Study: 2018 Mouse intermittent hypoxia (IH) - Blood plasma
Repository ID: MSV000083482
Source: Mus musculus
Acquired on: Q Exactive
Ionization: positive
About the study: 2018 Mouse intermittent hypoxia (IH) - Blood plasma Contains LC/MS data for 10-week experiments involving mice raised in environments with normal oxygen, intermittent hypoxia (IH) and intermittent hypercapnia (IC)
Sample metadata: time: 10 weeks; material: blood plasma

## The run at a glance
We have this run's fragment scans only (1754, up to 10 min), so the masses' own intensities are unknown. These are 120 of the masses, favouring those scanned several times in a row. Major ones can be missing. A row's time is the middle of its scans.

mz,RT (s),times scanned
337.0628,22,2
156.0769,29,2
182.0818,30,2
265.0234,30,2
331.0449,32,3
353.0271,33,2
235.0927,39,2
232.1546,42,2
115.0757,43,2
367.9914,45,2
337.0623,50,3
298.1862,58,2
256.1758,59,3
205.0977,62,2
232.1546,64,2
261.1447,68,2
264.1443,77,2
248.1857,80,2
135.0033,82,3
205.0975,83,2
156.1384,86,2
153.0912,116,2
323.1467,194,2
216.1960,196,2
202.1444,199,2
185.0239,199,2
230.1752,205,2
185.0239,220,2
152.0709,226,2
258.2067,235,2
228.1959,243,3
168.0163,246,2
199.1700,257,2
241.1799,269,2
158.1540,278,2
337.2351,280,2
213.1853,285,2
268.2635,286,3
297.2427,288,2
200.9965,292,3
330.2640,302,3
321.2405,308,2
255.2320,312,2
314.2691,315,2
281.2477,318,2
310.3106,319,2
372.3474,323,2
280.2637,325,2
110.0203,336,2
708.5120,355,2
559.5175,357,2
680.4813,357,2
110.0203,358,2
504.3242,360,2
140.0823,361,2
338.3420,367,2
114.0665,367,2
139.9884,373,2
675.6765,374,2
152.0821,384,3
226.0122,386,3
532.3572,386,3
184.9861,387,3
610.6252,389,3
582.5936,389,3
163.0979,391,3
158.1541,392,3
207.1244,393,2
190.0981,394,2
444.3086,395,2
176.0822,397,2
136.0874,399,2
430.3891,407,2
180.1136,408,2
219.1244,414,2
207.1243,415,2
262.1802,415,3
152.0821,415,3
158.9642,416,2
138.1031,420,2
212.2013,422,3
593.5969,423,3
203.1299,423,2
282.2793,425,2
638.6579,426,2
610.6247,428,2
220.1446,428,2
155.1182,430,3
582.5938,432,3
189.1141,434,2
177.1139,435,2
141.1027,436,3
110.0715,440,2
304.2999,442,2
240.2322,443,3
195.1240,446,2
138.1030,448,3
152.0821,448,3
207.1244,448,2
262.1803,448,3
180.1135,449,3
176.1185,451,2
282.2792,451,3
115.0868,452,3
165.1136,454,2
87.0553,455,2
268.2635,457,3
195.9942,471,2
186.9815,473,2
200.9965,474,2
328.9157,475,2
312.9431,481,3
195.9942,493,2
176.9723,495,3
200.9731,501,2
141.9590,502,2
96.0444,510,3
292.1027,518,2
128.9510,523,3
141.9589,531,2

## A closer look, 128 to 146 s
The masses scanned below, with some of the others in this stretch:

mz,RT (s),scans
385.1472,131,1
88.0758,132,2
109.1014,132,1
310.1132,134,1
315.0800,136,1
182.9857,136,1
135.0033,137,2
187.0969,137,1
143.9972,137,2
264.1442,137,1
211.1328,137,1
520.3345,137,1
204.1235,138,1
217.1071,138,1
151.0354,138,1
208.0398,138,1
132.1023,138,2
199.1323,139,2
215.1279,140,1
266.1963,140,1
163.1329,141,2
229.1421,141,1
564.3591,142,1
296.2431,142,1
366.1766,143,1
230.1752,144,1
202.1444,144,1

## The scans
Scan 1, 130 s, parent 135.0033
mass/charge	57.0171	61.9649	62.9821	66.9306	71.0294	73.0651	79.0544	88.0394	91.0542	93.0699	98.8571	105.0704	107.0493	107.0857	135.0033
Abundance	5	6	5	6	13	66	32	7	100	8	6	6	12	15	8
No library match. No confident formula.

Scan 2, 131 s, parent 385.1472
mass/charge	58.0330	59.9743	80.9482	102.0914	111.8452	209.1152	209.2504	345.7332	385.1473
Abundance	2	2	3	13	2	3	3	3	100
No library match. No confident formula. Neutral losses: C6H8O6 to 209.1152. Low-mass fragments fit 102.0914 C5H12NO+.

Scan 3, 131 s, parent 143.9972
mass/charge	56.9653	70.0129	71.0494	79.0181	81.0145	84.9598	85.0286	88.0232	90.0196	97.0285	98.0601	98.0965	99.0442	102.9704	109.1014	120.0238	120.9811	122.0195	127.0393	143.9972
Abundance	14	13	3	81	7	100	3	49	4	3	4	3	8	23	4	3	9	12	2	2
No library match. No confident formula. Low-mass fragments fit 79.0181 C5H3O+.

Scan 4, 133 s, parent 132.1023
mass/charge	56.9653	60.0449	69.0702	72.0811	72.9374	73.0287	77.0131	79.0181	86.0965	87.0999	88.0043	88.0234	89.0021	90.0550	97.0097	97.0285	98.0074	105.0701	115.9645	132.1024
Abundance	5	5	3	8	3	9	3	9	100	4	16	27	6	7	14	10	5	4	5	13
C6H14NO2+; most likely C6H13NO2 as [M+H]+. No structure assigned.
Structure candidates for C6H13NO2 [M+H]+, most likely first:
Leucine, CC(C)CC(N)C(=O)O 0.48
Isoleucine, CCC(C)C(N)C(=O)O 0.08
Norleucine, CCCCC(N)C(=O)O 0.03
other 0.41
Assigned peaks:
132.1024 = C6H14NO2+ precursor
90.0550 = C3H8NO2+ loss of C3H6
86.0965 = C5H12N+ loss of CH2O2
73.0287 = C3H5O2+ loss of C3H9N
72.0811 = C4H10N+ loss of C2H4O2
60.0449 = C2H6NO+ loss of C4H8O

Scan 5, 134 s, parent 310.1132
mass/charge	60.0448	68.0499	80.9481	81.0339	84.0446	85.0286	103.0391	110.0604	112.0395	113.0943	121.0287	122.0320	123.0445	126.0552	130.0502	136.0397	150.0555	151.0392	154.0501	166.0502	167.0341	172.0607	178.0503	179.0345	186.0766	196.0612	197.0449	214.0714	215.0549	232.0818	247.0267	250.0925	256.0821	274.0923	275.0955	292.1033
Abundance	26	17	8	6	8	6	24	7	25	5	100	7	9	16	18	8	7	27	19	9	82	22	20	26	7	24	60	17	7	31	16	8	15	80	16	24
N-acetylneuraminate, C11H19NO9, [M+H]+, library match (level 2). SMILES CC(O)=NC1C(O)CC(O)(C(=O)O)OC1C(O)C(O)CO The spectrum does not separate it from Aceneuramic acid (CC(=O)NC(C(O)CC(=O)C(=O)O)C(O)C(O)C(O)CO).
Assigned peaks:
292.1033 = C11H18NO8+ loss of H2O
274.0923 = C11H16NO7+ loss of 2 H2O
256.0821 = C11H14NO6+ loss of 3 H2O
250.0925 = C9H16NO7+ loss of C2H4O2
232.0818 = C9H14NO6+ loss of C2H6O3
215.0549 = C9H11O6+
214.0714 = C9H12NO5+
197.0449 = C9H9O5+
196.0612 = C9H10NO4+
186.0766 = C8H12NO4+
179.0345 = C9H7O4+
178.0503 = C9H8NO3+
172.0607 = C7H10NO4+
167.0341 = C8H7O4+
166.0502 = C8H8NO3+
154.0501 = C7H8NO3+
151.0392 = C8H7O3+
150.0555 = C8H8NO2+
136.0397 = C7H6NO2+
130.0502 = C5H8NO3+
126.0552 = C6H8NO2+
123.0445 = C7H7O2+
121.0287 = C7H5O2+
112.0395 = C5H6NO2+
110.0604 = C6H8NO+
103.0391 = C4H7O3+
85.0286 = C4H5O2+
84.0446 = C4H6NO+
81.0339 = C5H5O+
68.0499 = C4H6N+
60.0448 = C2H6NO+

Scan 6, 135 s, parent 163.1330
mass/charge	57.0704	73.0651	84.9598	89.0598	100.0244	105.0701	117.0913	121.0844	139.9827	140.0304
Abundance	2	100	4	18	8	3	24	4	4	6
[M+H]+ of C8H18O3, probably Diethylene glycol diethyl ether, CCOCCOCCOCC.
Structure candidates for C8H18O3 [M+H]+, most likely first:
Diethylene glycol diethyl ether, CCOCCOCCOCC 0.78
other 0.22
Assigned peaks:
117.0913 = C6H13O2+ loss of C2H6O
89.0598 = C4H9O2+ (*OCCOCC)
73.0651 = C4H9O+ (*CCOCC)

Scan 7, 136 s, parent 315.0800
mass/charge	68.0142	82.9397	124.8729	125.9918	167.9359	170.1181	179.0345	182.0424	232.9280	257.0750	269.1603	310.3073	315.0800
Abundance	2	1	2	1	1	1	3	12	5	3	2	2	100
[M+Na]+ of C10H16N2O8; best candidate, uncertain: EDTA, O=C(O)CN(CCN(CC(=O)O)CC(=O)O)CC(=O)O.
Structure candidates for C10H16N2O8 [M+Na]+, most likely first:
EDTA, O=C(O)CN(CCN(CC(=O)O)CC(=O)O)CC(=O)O 0.67
other 0.33
Assigned peaks:
315.0800 = C10H16N2NaO8+ precursor
257.0750 = C8H14N2NaO6+ loss of C2H2O2
182.0424 = C6H9NNaO4+
179.0345 = C9H7O4+
68.0142 = C3H2NO+

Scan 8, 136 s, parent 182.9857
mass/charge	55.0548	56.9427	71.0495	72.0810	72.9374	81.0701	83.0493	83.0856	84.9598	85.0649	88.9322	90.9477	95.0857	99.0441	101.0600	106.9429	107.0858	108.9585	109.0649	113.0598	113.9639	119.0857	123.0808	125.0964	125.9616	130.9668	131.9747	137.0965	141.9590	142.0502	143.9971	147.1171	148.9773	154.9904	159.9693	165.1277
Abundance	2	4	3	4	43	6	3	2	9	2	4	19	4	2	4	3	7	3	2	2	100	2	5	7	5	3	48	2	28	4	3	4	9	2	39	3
Reads as inorganic or metal-containing ion.

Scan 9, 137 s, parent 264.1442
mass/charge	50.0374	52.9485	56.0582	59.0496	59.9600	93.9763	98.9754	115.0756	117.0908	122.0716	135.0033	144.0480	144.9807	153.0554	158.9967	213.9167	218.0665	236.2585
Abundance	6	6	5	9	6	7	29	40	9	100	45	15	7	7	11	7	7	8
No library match. No confident formula. Low-mass fragments fit 122.0716 C6H8N3+, 117.0908 C6H13O2+, 115.0756 C6H11O2+, 59.0496 C3H7O+.

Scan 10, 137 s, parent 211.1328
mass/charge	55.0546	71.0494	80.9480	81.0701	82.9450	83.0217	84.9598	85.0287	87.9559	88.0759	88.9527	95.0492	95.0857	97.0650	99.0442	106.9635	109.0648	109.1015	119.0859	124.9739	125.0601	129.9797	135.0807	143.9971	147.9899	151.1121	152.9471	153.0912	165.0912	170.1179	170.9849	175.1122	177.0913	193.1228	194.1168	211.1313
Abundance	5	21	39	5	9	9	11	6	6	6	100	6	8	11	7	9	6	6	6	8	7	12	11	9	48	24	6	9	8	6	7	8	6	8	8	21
Ion formula probably C12H19O3+. Much of the strong signal is not assigned to this ion.

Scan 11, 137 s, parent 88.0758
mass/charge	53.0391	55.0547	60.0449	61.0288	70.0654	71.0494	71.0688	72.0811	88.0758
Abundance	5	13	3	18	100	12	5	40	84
C4H10NO+; most likely C4H9NO as [M+H]+. No structure assigned.
Structure candidates for C4H9NO [M+H]+, most likely first:
Isobutyramide, CC(C)C(N)=O 0.39
3-aminobutan-2-one, CC(=O)C(C)N 0.05
other 0.56
Assigned peaks:
88.0758 = C4H10NO+ precursor
71.0494 = C4H7O+ loss of NH3
70.0654 = C4H8N+ loss of H2O
53.0391 = C4H5+ loss of H2O + NH3

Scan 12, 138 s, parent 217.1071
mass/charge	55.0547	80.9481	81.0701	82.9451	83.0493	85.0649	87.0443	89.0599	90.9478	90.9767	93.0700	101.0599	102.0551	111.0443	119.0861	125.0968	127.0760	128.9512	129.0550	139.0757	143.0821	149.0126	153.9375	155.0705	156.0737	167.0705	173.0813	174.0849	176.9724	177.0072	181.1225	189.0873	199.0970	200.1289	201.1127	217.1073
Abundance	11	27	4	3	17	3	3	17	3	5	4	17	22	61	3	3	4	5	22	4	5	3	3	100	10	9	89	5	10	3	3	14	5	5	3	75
[M+H]+ of C10H16O5; best candidate, uncertain: Lactone G (AA-DEG), O=C1CCCCC(=O)OCCOCCO1.
Structure candidates for C10H16O5 [M+H]+, most likely first:
Lactone G (AA-DEG), O=C1CCCCC(=O)OCCOCCO1 0.60
other 0.40
Assigned peaks:
217.1073 = C10H17O5+ precursor
199.0970 = C10H15O4+ loss of H2O
173.0813 = C8H13O4+ loss of C2H4O
167.0705 = C9H11O3+
155.0705 = C8H11O3+ loss of C2H6O2
139.0757 = C8H11O2+ loss of C2H6O3
129.0550 = C6H9O3+ loss of C4H8O2
111.0443 = C6H7O2+
101.0599 = C5H9O2+
89.0599 = C4H9O2+
83.0493 = C5H7O+
81.0701 = C6H9+
55.0547 = C4H7+

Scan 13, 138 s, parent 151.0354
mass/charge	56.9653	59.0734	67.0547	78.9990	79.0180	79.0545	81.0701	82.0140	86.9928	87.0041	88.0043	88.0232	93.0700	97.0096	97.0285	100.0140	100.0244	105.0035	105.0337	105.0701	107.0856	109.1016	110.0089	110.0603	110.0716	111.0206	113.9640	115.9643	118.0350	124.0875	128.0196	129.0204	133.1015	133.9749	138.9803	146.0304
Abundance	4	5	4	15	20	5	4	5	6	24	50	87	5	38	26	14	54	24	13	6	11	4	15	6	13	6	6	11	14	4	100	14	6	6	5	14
Probably not a sample metabolite as such: magnesium adduct ion, MgC5H7N2O2+.

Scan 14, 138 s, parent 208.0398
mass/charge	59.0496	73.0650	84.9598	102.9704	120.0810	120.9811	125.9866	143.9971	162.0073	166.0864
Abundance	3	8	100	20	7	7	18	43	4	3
Probably not a sample metabolite as such: calcium adduct ion, CaC7H10N3O2+.

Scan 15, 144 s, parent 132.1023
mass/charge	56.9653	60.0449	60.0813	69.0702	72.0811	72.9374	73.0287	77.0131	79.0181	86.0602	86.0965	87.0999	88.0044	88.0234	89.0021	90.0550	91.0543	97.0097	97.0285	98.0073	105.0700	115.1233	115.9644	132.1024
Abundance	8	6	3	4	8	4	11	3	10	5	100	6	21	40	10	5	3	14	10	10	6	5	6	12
C6H14NO2+; most likely C6H13NO2 as [M+H]+. No structure assigned. Likely class: Carboxylic acids and derivatives.
Structure candidates for C6H13NO2 [M+H]+, most likely first:
Leucine, CC(C)CC(N)C(=O)O 0.48
Isoleucine, CCC(C)C(N)C(=O)O 0.08
Norleucine, CCCCC(N)C(=O)O 0.03
other 0.41
Assigned peaks:
132.1024 = C6H14NO2+ precursor
90.0550 = C3H8NO2+ loss of C3H6
86.0965 = C5H12N+ loss of CH2O2
86.0602 = C4H8NO+ loss of C2H6O
73.0287 = C3H5O2+ loss of C3H9N
72.0811 = C4H10N+ loss of C2H4O2
60.0449 = C2H6NO+ loss of C4H8O

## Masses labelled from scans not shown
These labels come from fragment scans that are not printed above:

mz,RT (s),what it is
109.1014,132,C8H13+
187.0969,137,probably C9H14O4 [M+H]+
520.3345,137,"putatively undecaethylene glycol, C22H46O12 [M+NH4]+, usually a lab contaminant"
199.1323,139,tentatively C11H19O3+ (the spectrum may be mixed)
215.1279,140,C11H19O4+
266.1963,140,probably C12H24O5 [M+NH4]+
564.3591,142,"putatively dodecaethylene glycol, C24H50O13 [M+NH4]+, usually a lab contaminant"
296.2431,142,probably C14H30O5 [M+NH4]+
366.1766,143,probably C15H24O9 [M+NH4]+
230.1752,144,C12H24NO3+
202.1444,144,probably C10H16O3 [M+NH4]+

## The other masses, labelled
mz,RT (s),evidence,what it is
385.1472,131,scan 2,not assigned
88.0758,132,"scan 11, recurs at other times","probably C4H9NO [M+H]+ (perhaps background, or a peak's tail)"
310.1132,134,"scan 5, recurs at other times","putatively N-acetylneuraminate or an isomer, C11H19NO9 [M+H]+ (perhaps background, or a peak's tail)"
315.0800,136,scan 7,"tentatively EDTA, C10H16N2O8 [M+Na]+, usually a lab contaminant"
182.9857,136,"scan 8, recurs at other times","probably an inorganic or metal-containing ion (perhaps background, or a peak's tail)"
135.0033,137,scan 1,not assigned
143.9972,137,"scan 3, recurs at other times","not assigned (perhaps background, or a peak's tail)"
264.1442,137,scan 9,not assigned
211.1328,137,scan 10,tentatively C12H19O3+ (the spectrum may be mixed)
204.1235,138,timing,probably [M+NH4]+ of the molecule that gives 187.0969 (C9H14O4)
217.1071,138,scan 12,"tentatively Lactone G (AA-DEG), C10H16O5 [M+H]+, usually a lab contaminant"
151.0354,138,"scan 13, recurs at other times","probably a magnesium adduct ion (perhaps background, or a peak's tail)"
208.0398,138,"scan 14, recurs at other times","probably a calcium adduct ion (perhaps background, or a peak's tail)"
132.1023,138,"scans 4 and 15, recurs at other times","probably C6H13NO2 [M+H]+ (perhaps background, or a peak's tail)"
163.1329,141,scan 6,"likely Diethylene glycol diethyl ether, C8H18O3 [M+H]+, usually a lab contaminant"
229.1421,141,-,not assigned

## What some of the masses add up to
- At 137 s, 2 masses probably come from one molecule, C9H14O4: 187.0969 [M+H]+ and 204.1235 [M+NH4]+.